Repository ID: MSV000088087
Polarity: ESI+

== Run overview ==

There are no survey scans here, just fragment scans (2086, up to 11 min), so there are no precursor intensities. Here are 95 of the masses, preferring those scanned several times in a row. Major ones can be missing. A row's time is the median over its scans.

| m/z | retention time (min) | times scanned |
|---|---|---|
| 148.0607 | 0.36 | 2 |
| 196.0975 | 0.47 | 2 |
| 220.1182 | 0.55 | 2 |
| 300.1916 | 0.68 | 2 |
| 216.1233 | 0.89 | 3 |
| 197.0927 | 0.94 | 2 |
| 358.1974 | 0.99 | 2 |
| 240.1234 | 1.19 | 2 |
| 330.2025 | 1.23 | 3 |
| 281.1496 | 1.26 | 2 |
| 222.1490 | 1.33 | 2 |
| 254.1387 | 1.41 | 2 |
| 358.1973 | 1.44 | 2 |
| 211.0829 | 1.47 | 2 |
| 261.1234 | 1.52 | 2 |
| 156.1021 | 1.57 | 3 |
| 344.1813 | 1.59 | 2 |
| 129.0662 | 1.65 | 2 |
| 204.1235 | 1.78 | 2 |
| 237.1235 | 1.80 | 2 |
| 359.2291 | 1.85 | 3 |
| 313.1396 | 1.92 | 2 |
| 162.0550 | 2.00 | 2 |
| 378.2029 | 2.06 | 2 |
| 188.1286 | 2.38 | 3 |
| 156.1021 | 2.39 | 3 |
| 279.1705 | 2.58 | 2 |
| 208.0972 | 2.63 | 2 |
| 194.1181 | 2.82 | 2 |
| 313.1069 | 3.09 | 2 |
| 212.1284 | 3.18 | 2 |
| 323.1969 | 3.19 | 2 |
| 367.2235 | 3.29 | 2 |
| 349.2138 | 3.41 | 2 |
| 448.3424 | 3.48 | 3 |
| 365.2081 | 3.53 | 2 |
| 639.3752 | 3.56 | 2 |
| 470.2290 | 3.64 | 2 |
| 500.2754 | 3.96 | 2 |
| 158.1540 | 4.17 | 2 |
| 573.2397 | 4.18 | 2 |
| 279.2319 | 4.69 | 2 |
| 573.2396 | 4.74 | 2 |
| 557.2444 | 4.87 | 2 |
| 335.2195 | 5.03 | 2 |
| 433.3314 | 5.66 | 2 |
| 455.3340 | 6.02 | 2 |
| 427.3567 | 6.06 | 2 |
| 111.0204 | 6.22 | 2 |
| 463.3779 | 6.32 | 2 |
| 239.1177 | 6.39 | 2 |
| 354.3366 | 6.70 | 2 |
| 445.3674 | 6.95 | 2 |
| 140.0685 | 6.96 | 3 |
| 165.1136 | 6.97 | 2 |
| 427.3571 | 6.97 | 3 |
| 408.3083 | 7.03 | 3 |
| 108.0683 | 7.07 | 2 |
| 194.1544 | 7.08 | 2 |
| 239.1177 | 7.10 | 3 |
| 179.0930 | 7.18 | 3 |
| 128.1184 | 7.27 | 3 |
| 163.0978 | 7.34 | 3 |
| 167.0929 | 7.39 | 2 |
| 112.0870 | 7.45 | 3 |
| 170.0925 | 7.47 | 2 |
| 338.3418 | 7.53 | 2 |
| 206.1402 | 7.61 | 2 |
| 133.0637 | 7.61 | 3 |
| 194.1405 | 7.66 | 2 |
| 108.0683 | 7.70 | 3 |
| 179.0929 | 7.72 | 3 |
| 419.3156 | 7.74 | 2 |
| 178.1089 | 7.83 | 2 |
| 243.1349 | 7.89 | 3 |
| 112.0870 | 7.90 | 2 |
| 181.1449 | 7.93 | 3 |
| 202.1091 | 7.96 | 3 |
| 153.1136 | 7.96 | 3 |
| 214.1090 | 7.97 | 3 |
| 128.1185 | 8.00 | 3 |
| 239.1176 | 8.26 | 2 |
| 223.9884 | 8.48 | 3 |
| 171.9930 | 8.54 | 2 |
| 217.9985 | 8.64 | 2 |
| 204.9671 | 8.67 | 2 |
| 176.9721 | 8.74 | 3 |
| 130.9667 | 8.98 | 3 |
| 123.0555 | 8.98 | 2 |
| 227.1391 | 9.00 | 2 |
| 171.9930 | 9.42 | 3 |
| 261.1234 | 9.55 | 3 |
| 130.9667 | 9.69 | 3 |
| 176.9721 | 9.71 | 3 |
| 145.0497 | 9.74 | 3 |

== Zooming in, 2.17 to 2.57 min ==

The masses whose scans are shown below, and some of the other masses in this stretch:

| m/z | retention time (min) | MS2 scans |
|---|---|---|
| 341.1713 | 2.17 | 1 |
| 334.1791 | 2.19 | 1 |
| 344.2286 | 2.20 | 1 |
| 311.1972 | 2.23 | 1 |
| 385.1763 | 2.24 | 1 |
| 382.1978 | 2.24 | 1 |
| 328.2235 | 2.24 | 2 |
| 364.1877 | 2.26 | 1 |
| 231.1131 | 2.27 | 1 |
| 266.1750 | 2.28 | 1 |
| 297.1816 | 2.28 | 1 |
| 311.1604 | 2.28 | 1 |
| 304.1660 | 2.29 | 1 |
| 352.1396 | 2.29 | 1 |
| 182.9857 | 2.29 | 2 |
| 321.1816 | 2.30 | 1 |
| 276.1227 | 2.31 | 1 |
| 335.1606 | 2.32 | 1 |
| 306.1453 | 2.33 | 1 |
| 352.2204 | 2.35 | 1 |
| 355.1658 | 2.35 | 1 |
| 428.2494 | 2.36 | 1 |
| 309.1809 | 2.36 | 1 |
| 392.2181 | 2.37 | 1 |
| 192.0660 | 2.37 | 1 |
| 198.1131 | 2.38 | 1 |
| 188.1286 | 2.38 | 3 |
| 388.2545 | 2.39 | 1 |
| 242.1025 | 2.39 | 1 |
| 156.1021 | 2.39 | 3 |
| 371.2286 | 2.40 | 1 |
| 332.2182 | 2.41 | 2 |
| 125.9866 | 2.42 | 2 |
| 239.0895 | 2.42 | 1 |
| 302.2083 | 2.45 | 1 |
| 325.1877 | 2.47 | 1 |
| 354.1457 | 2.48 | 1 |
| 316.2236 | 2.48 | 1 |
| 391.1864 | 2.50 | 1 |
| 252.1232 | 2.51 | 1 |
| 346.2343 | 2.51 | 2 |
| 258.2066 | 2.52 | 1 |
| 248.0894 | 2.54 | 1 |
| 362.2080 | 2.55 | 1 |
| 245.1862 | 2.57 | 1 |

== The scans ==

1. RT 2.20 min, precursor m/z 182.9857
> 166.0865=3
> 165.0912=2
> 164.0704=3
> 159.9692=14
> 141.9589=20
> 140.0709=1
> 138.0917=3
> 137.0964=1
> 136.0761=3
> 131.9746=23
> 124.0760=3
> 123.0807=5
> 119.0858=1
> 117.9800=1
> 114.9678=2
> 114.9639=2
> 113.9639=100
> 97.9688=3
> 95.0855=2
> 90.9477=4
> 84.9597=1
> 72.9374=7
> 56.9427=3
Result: Likely inorganic or metal-containing ion.

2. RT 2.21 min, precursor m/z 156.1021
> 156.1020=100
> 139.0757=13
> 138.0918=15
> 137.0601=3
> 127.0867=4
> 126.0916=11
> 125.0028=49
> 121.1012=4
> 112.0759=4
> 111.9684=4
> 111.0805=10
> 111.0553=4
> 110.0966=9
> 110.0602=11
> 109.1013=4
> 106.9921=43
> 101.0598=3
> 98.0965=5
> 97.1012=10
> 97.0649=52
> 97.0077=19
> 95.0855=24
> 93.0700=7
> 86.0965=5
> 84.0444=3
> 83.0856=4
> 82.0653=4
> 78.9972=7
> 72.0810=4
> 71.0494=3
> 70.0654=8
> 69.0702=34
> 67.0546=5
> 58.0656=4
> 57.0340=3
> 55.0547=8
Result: Likely formula C8H13NO2 ([M+H]+, ion C8H14NO2+).
Assigned peaks:
  m/z 156.1020 precursor
  m/z 139.0757 C8H11O2+ (loss of NH3)
  m/z 138.0918 C8H12NO+ (loss of H2O)
  m/z 126.0916 C7H12NO+ (loss of CH2O)
  m/z 112.0759 C6H10NO+ (loss of C2H4O)
  m/z 111.0805 C7H11O+ (loss of CH3NO)
  m/z 110.0966 C7H12N+ (loss of CH2O2)
  m/z 110.0602 C6H8NO+ (loss of C2H6O)
  m/z 101.0598 C5H9O2+ (loss of C3H5N)
  m/z 98.0965 C6H12N+ (loss of C2H2O2)
  m/z 97.1012 C7H13+ (loss of CHNO2)
  m/z 97.0649 C6H9O+ (loss of C2H5NO)
  m/z 95.0855 C7H11+ (loss of CH3NO2)
  m/z 93.0700 C7H9+ (loss of CH5NO2)
  m/z 86.0965 C5H12N+ (loss of C3H2O2)
  m/z 84.0444 C4H6NO+ (loss of C4H8O)
  m/z 83.0856 C6H11+ (loss of C2H3NO2)
  m/z 82.0653 C5H8N+ (loss of C3H6O2)
  m/z 72.0810 C4H10N+ (loss of C4H4O2)
  m/z 71.0494 C4H7O+ (loss of C4H7NO)
  m/z 70.0654 C4H8N+ (loss of C4H6O2)
  m/z 69.0702 C5H9+ (loss of C3H5NO2)
  m/z 67.0546 C5H7+ (loss of C3H7NO2)
  m/z 58.0656 C3H8N+ (loss of C5H6O2)
  m/z 57.0340 C3H5O+ (loss of C5H9NO)
  m/z 55.0547 C4H7+

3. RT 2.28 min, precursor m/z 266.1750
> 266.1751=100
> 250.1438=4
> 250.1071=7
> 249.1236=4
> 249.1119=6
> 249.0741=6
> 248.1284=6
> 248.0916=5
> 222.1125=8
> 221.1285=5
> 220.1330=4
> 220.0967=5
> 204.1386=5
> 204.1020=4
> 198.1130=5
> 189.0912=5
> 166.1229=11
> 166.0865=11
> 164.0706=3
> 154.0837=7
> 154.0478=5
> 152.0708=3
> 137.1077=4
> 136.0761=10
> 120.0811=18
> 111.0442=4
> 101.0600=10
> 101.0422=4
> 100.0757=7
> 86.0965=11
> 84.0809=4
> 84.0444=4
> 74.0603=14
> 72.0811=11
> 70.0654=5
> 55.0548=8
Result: [M+H]+ of C15H23NO3, probably oxprenolol, C=CCOc1ccccc1OCC(O)CNC(C)C.
Chance of each structure for C15H23NO3 [M+H]+:
  oxprenolol, C=CCOc1ccccc1OCC(O)CNC(C)C: 78%
  other: 22%
Assigned peaks:
  m/z 266.1751 precursor
  m/z 250.1438 C14H20NO3+ (loss of CH4)
  m/z 222.1125 C12H16NO3+ (loss of C3H8)
  m/z 220.1330 C13H18NO2+ (loss of C2H6O)
  m/z 204.1386 C13H18NO+ (loss of C2H6O2)
  m/z 204.1020 C12H14NO2+
  m/z 198.1130 C10H16NO3+ (loss of C5H8)
  m/z 189.0912 C12H13O2+
  m/z 166.1229 C10H16NO+
  m/z 166.0865 C9H12NO2+
  m/z 164.0706 C9H10NO2+
  m/z 152.0708 C8H10NO2+
  m/z 136.0761 C8H10NO+
  m/z 120.0811 C8H10N+
  m/z 111.0442 C6H7O2+
  m/z 101.0600 C5H9O2+
  m/z 100.0757 C5H10NO+
  m/z 86.0965 C5H12N+
  m/z 84.0809 C5H10N+
  m/z 84.0444 C4H6NO+
  m/z 74.0603 C3H8NO+
  m/z 72.0811 C4H10N+ (*CNC(C)C)
  m/z 70.0654 C4H8N+
  m/z 55.0548 C4H7+

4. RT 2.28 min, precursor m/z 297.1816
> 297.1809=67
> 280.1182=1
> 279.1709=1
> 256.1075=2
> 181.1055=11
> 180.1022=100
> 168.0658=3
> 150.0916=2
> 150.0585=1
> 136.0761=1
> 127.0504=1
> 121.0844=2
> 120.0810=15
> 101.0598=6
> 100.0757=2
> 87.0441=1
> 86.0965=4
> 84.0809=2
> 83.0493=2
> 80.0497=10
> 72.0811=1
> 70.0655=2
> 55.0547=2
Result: Tentative composition C15H25N2O4+. This ion alone may not settle the call.
Assigned peaks:
  m/z 297.1809 precursor
  m/z 180.1022 C10H14NO2+
  m/z 120.0810 C8H10N+
  m/z 101.0598 C5H9O2+
  m/z 86.0965 C5H12N+
  m/z 80.0497 C5H6N+

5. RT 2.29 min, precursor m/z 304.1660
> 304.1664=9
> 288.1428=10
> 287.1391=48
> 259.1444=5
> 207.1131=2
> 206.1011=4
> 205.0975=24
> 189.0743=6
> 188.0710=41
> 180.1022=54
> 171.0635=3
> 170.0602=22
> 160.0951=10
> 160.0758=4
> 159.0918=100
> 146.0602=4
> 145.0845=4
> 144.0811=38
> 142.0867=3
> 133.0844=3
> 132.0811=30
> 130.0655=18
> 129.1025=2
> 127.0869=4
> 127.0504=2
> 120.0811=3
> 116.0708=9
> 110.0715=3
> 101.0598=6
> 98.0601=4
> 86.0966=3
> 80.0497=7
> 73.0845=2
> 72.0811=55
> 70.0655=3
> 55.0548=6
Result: [M+H]+ of C16H21N3O3; probably Val-trp, CC(C)C(N)C(=O)NC(Cc1c[nH]c2ccccc12)C(=O)O or a near isomer. Class: Carboxylic acids and derivatives.
Assigned peaks:
  m/z 304.1664 precursor
  m/z 287.1391 C16H19N2O3+ (loss of NH3)
  m/z 259.1444 C15H19N2O2+ (loss of CH3NO)
  m/z 205.0975 C11H13N2O2+ (loss of C5H9NO)
  m/z 188.0710 C11H10NO2+
  m/z 180.1022 C10H14NO2+
  m/z 170.0602 C11H8NO+
  m/z 159.0918 C10H11N2+
  m/z 144.0811 C10H10N+
  m/z 132.0811 C9H10N+
  m/z 130.0655 C9H8N+
  m/z 127.0869 C6H11N2O+
  m/z 116.0708 C5H10NO2+
  m/z 101.0598 C5H9O2+
  m/z 80.0497 C5H6N+
  m/z 72.0811 C4H10N+
  m/z 55.0548 C4H7+

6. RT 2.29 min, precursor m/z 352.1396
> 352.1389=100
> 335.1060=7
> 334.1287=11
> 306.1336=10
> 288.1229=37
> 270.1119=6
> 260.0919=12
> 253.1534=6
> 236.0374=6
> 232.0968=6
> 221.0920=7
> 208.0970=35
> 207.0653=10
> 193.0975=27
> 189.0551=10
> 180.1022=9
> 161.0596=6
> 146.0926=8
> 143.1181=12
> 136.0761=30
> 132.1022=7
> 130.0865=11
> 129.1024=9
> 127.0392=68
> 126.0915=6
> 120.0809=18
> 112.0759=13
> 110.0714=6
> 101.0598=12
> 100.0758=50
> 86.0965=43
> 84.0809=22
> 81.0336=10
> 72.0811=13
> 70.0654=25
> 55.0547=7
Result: Likely formula C17H21NO7 ([M+H]+, ion C17H22NO7+).
Assigned peaks:
  m/z 352.1389 precursor
  m/z 334.1287 C17H20NO6+ (loss of H2O)
  m/z 306.1336 C16H20NO5+ (loss of CH2O2)
  m/z 288.1229 C16H18NO4+ (loss of CH2O2 + H2O)
  m/z 260.0919 C14H14NO4+ (loss of C3H8O3)
  m/z 232.0968 C13H14NO3+
  m/z 208.0970 C11H14NO3+
  m/z 207.0653 C11H11O4+
  m/z 189.0551 C11H9O3+
  m/z 180.1022 C10H14NO2+
  m/z 161.0596 C10H9O2+
  m/z 136.0761 C8H10NO+
  m/z 132.1022 C6H14NO2+
  m/z 130.0865 C6H12NO2+
  m/z 127.0392 C6H7O3+
  m/z 126.0915 C7H12NO+
  m/z 120.0809 C8H10N+
  m/z 112.0759 C6H10NO+
  m/z 101.0598 C5H9O2+
  m/z 100.0758 C5H10NO+
  m/z 86.0965 C5H12N+
  m/z 84.0809 C5H10N+
  m/z 81.0336 C5H5O+
  m/z 72.0811 C4H10N+
  m/z 70.0654 C4H8N+
  m/z 55.0547 C4H7+

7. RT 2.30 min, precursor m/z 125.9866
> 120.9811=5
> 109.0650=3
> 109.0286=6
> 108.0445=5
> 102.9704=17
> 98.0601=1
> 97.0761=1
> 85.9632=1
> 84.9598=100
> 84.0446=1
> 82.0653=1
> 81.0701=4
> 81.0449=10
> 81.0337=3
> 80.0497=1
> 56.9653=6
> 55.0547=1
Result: Probably not a sample metabolite as such: calcium adduct ion, CaC3H4NO2+.

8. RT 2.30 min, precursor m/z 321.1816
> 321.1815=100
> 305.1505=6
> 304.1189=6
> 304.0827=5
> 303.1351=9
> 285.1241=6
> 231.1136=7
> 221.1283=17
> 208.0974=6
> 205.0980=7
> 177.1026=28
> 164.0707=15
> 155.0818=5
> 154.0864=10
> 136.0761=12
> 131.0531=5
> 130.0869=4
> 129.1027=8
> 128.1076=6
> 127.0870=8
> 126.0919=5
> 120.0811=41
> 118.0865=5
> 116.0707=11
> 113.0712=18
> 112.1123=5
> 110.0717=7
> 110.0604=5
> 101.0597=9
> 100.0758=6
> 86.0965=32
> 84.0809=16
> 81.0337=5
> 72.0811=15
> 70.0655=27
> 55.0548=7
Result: By mass alone: 155.0818 C7H11N2O2+, 154.0864 C8H12NO2+, 136.0761 C8H10NO+, 130.0869 C6H12NO2+, 129.1027 C6H13N2O+, 128.1076 C7H14NO+, 127.0870 C6H11N2O+, 126.0919 C7H12NO+, 120.0811 C8H10N+, 118.0865 C5H12NO2+, 116.0707 C5H10NO2+, 113.0712 C5H9N2O+, 112.1123 C7H14N+, 110.0717 C5H8N3+, 110.0604 C6H8NO+, 101.0597 C5H9O2+, 100.0758 C5H10NO+, 86.0965 C5H12N+, 84.0809 C5H10N+, 81.0337 C5H5O+, 72.0811 C4H10N+, 70.0655 C4H8N+, 55.0548 C4H7+. Often a marker: 136.0761 (tyrosine immonium), 120.0811 (phenylalanine immonium), 110.0717 (histidine immonium); isomers are possible. Formula candidates: C17H25N2O4+, score 0.31. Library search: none.

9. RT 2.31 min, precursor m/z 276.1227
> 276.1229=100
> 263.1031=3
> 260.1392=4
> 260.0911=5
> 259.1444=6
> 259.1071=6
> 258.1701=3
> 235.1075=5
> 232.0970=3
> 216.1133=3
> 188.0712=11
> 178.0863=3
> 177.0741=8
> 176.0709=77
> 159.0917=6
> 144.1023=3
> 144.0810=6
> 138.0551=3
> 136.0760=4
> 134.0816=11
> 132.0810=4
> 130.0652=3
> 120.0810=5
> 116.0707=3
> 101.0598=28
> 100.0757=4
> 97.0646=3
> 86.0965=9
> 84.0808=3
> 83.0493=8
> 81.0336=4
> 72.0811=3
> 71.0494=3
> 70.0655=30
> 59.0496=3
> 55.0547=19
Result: Tentative composition C15H18NO4+. A better scan would help confirm this.
Assigned peaks:
  m/z 276.1229 precursor
  m/z 232.0970 C13H14NO3+ (loss of C2H4O)
  m/z 188.0712 C11H10NO2+ (loss of C4H8O2)
  m/z 178.0863 C10H12NO2+ (loss of C5H6O2)
  m/z 176.0709 C10H10NO2+
  m/z 144.0810 C10H10N+
  m/z 136.0760 C8H10NO+
  m/z 134.0816 C5H12NO3+
  m/z 132.0810 C9H10N+
  m/z 120.0810 C8H10N+
  m/z 116.0707 C5H10NO2+
  m/z 101.0598 C5H9O2+
  m/z 100.0757 C5H10NO+
  m/z 97.0646 C6H9O+
  m/z 86.0965 C5H12N+
  m/z 83.0493 C5H7O+
  m/z 81.0336 C5H5O+
  m/z 72.0811 C4H10N+
  m/z 71.0494 C4H7O+
  m/z 70.0655 C4H8N+
  m/z 55.0547 C4H7+

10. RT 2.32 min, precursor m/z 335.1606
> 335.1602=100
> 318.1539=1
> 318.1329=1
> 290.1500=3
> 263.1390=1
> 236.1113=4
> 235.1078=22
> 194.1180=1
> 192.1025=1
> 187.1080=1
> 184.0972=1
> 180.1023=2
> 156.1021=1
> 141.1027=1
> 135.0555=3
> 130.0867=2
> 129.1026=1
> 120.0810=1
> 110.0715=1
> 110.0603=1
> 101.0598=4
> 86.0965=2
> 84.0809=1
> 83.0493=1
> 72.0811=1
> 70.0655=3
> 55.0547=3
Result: Tentative composition C17H23N2O5+. A better scan would help confirm this.
Assigned peaks:
  m/z 335.1602 precursor
  m/z 235.1078 C12H15N2O3+
  m/z 187.1080 C8H15N2O3+
  m/z 180.1023 C10H14NO2+
  m/z 156.1021 C8H14NO2+
  m/z 135.0555 C7H7N2O+
  m/z 130.0867 C6H12NO2+
  m/z 120.0810 C8H10N+
  m/z 101.0598 C5H9O2+
  m/z 86.0965 C5H12N+
  m/z 84.0809 C5H10N+
  m/z 83.0493 C5H7O+
  m/z 72.0811 C4H10N+
  m/z 70.0655 C4H8N+
  m/z 55.0547 C4H7+

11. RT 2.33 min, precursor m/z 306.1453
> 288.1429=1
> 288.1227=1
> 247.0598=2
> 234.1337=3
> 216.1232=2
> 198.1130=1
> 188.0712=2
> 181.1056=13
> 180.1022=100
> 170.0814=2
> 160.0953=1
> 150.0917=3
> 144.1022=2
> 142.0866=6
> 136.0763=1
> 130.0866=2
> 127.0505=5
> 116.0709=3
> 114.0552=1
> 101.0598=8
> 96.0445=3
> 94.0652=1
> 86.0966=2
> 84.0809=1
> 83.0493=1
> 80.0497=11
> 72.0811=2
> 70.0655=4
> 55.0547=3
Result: Tentative composition C15H20N3O4+.
Chance of each structure for C15H19N3O4 [M+H]+:
  Cc1cn(C2CC(Cn3cccc3)C(CO)O2)c(=O)[nH]c1=O (in silico): 12%
  other: 88%
Assigned peaks:
  m/z 180.1022 C10H14NO2+
  m/z 142.0866 C7H12NO2+
  m/z 127.0505 C5H7N2O2+
  m/z 101.0598 C5H9O2+
  m/z 80.0497 C5H6N+

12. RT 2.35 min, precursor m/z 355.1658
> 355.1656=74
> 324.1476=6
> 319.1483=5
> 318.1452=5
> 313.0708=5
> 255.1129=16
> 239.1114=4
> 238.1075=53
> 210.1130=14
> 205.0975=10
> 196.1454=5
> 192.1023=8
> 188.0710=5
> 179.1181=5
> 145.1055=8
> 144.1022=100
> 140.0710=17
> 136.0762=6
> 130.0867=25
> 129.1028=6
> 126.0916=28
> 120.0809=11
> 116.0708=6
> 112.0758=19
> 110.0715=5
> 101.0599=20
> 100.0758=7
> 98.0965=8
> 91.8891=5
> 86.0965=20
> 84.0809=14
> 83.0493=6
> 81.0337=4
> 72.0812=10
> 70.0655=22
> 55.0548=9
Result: Formula candidates: C20H23N2O4+, score 0.74. Top candidate: [M+H]+ of C20H22N2O4. If C20H23N2O4+: peaks explained: 255.1129 C15H15N2O2+, 238.1075 C12H16NO4+, 210.1130 C11H16NO3+, 205.0975 C11H13N2O2+, 192.1023 C11H14NO2+, 188.0710 C11H10NO2+, 179.1181 C10H15N2O+, 144.1022 C7H14NO2+, 140.0710 C7H10NO2+, 136.0762 C8H10NO+, 130.0867 C6H12NO2+, 129.1028 C6H13N2O+, 126.0916 C7H12NO+, 120.0809 C8H10N+, 116.0708 C5H10NO2+, 112.0758 C6H10NO+, 101.0599 C5H9O2+, 100.0758 C5H10NO+, 98.0965 C6H12N+, 86.0965 C5H12N+, 84.0809 C5H10N+, 83.0493 C5H7O+, 81.0337 C5H5O+, 72.0812 C4H10N+, 70.0655 C4H8N+, 55.0548 C4H7+. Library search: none.

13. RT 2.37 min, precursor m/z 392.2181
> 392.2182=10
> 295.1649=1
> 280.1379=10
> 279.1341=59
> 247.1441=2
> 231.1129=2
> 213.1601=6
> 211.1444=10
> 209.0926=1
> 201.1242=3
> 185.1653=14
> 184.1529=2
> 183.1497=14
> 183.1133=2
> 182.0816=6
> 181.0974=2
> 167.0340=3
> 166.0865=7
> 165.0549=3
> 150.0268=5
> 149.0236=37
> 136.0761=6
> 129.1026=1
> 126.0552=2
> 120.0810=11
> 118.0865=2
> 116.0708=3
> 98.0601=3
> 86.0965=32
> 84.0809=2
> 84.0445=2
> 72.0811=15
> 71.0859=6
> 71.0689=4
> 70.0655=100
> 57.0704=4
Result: Likely formula C20H29N3O5 ([M+H]+, ion C20H30N3O5+).
Chance of each structure for C20H29N3O5 [M+H]+:
  Leu-Pro-Tyr, CC(C)CC(N)C(=O)N1CCCC1C(=O)NC(Cc1ccc(O)cc1)C(=O)O: 6%
  Ile-Pro-Tyr, CCC(C)C(N)C(=O)N1CCCC1C(=O)NC(Cc1ccc(O)cc1)C(=O)O: 3%
  Leu-Tyr-Pro, CC(C)CC(N)C(=O)NC(Cc1ccc(O)cc1)C(=O)N1CCCC1C(=O)O: 3%
  other: 88%
Assigned peaks:
  m/z 392.2182 precursor
  m/z 279.1341 C14H19N2O4+
  m/z 213.1601 C11H21N2O2+
  m/z 211.1444 C11H19N2O2+
  m/z 185.1653 C10H21N2O+
  m/z 183.1497 C10H19N2O+
  m/z 182.0816 C9H12NO3+
  m/z 166.0865 C9H12NO2+
  m/z 149.0236 C8H5O3+
  m/z 136.0761 C8H10NO+
  m/z 120.0810 C8H10N+
  m/z 86.0965 C5H12N+
  m/z 72.0811 C4H10N+
  m/z 71.0859 C5H11+
  m/z 70.0655 C4H8N+
  m/z 57.0704 C4H9+

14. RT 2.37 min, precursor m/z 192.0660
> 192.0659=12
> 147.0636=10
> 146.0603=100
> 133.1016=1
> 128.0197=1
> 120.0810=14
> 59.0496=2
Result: Likely formula C10H9NO3 ([M+H]+, ion C10H10NO3+).
Chance of each structure for C10H9NO3 [M+H]+:
  (2-oxo-2,3-dihydro-1H-indol-3-yl)acetic acid, O=C(O)CC1C(O)=Nc2ccccc21: 22%
  3-oxo-2,4-dihydro-1H-quinoline-2-carboxylic acid, O=C(O)C1Nc2ccccc2CC1=O: 6%
  2-oxo-1,2,3,4-tetrahydroquinoline-4-carboxylic acid, O=C(O)C1CC(O)=Nc2ccccc21: 3%
  5-hydroxyindole-3-acetic acid, O=C(O)Cc1c[nH]c2ccc(O)cc12: 3%
  other: 66%
Assigned peaks:
  m/z 192.0659 precursor
  m/z 146.0603 C9H8NO+ (loss of CH2O2)
  m/z 120.0810 C8H10N+ (loss of C2O3)

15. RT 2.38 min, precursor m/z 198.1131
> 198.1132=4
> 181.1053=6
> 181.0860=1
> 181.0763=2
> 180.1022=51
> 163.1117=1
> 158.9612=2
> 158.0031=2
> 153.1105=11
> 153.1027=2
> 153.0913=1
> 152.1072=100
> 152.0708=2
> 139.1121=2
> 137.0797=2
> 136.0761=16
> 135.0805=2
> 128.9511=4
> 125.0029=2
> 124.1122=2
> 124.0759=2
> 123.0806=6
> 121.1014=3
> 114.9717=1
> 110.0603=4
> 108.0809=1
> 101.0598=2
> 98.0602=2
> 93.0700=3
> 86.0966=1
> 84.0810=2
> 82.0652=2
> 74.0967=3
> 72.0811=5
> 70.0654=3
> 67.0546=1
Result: Likely formula C10H15NO3 ([M+H]+, ion C10H16NO3+).
Assigned peaks:
  m/z 198.1132 precursor
  m/z 180.1022 C10H14NO2+ (loss of H2O)
  m/z 152.1072 C9H14NO+ (loss of CH2O2)
  m/z 136.0761 C8H10NO+ (loss of C2H6O2)
  m/z 123.0806 C8H11O+ (loss of C2H5NO2)
  m/z 72.0811 C4H10N+

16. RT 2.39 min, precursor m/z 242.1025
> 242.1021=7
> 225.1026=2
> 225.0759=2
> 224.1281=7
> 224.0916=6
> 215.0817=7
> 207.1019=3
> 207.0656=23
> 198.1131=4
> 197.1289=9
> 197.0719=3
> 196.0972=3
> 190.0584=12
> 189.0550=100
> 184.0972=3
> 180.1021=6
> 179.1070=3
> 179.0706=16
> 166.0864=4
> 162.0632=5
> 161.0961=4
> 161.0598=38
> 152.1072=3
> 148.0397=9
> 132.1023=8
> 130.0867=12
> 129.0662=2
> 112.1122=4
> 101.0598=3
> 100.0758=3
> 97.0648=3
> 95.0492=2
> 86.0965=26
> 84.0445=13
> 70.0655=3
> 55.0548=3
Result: The ion is C11H16NO5+.
Assigned peaks:
  m/z 242.1021 precursor
  m/z 224.0916 C11H14NO4+ (loss of H2O)
  m/z 207.0656 C11H11O4+ (loss of H2O + NH3)
  m/z 198.1131 C10H16NO3+ (loss of CO2)
  m/z 189.0550 C11H9O3+ (loss of 2 H2O + NH3)
  m/z 180.1021 C10H14NO2+ (loss of CH2O3)
  m/z 179.0706 C10H11O3+ (loss of CH5NO2)
  m/z 166.0864 C9H12NO2+ (loss of C2H4O3)
  m/z 161.0598 C10H9O2+

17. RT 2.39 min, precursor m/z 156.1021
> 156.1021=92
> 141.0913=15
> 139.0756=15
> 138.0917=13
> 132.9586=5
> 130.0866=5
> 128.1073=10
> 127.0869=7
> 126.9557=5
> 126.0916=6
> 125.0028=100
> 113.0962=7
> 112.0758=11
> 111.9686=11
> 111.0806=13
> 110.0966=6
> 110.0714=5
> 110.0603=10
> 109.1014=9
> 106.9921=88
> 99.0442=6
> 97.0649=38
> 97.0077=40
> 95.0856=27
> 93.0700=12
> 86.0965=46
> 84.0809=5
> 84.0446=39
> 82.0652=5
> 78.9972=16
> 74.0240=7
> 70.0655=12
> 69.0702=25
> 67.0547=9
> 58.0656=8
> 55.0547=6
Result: Likely formula C8H13NO2 ([M+H]+, ion C8H14NO2+).

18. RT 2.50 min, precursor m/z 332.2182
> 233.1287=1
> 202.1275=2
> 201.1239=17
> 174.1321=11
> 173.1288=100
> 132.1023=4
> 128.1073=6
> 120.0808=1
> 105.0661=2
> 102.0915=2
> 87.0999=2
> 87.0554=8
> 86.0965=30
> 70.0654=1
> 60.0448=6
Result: Likely formula C15H29N3O5 ([M+H]+, ion C15H30N3O5+). Class: Carboxylic acids and derivatives.
Chance of each structure for C15H29N3O5 [M+H]+:
  Ser-Ile-Ile, CCC(C)C(NC(=O)C(NC(=O)C(N)CO)C(C)CC)C(=O)O: 16%
  Ser-Ile-Leu, CCC(C)C(NC(=O)C(N)CO)C(=O)NC(CC(C)C)C(=O)O: 10%
  Ser-Leu-Leu, CC(C)CC(NC(=O)C(CC(C)C)NC(=O)C(N)CO)C(=O)O: 4%
  Ser-Leu-Ile, CCC(C)C(NC(=O)C(CC(C)C)NC(=O)C(N)CO)C(=O)O: 4%
  other: 66%
Assigned peaks:
  m/z 201.1239 C9H17N2O3+
  m/z 173.1288 C8H17N2O2+
  m/z 132.1023 C6H14NO2+
  m/z 128.1073 C7H14NO+
  m/z 87.0554 C3H7N2O+
  m/z 86.0965 C5H12N+
  m/z 60.0448 C2H6NO+

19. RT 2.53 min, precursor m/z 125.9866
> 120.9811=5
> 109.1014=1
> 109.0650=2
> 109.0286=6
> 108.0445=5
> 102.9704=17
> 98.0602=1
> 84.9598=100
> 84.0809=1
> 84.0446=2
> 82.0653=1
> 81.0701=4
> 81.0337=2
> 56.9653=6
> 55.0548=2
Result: Probably not a sample metabolite as such: calcium adduct ion, CaC3H4NO2+.

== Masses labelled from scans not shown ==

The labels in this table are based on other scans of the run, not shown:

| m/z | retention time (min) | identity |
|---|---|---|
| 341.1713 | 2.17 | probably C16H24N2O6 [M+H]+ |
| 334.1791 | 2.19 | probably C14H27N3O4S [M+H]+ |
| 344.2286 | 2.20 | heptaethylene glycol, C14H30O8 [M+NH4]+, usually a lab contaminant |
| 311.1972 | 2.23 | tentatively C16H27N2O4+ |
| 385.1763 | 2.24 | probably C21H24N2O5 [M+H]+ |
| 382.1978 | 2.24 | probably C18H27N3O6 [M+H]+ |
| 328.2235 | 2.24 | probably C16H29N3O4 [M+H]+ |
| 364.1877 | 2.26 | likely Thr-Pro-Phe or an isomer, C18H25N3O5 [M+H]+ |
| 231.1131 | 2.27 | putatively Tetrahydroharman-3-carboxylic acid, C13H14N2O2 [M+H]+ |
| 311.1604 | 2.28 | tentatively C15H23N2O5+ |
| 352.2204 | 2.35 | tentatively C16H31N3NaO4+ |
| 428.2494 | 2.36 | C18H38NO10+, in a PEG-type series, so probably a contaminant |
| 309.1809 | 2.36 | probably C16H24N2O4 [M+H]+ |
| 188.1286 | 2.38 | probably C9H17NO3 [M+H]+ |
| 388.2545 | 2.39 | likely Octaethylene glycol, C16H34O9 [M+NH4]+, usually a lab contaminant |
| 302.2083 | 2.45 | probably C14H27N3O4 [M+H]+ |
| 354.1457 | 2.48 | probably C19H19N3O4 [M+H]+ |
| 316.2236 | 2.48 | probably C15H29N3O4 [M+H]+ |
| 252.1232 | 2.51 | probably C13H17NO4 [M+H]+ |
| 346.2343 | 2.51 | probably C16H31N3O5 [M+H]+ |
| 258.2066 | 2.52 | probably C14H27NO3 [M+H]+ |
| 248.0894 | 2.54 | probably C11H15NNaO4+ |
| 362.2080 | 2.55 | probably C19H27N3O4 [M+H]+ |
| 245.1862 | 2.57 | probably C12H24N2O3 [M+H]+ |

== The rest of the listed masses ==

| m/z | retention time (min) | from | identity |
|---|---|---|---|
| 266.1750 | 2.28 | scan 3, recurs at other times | likely oxprenolol, C15H23NO3 [M+H]+ (perhaps background, or a peak's tail) |
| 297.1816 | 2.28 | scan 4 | tentatively C15H25N2O4+ |
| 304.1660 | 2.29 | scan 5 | likely Val-trp or an isomer, C16H21N3O3 [M+H]+ |
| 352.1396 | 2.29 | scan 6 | probably C17H21NO7 [M+H]+ |
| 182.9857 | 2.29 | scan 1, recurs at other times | probably an inorganic or metal-containing ion (perhaps background, or a peak's tail) |
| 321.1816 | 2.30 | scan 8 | no label |
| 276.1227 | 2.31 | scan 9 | tentatively C15H18NO4+ |
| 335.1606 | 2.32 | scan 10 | tentatively C17H23N2O5+ |
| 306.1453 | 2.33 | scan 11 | tentatively C15H20N3O4+ |
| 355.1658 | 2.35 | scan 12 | no label |
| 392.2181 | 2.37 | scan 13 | probably C20H29N3O5 [M+H]+ |
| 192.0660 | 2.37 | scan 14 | probably C10H9NO3 [M+H]+ |
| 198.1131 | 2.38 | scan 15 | probably C10H15NO3 [M+H]+ |
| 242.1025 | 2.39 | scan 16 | C11H16NO5+ |
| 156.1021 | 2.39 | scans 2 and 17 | probably C8H13NO2 [M+H]+ |
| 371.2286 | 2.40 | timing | probably [M+H]+ of the molecule that gives 388.2545 (likely Octaethylene glycol), usually a lab contaminant |
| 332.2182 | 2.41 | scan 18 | probably C15H29N3O5 [M+H]+ |
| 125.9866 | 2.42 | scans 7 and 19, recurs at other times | probably a calcium adduct ion (perhaps background, or a peak's tail) |
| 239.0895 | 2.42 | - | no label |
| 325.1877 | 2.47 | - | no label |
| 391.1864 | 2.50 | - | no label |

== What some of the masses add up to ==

- At 2.39 min, 2 masses probably come from one molecule, likely Octaethylene glycol (C16H34O9), usually a lab contaminant: 388.2545 [M+NH4]+ and 371.2286 [M+H]+.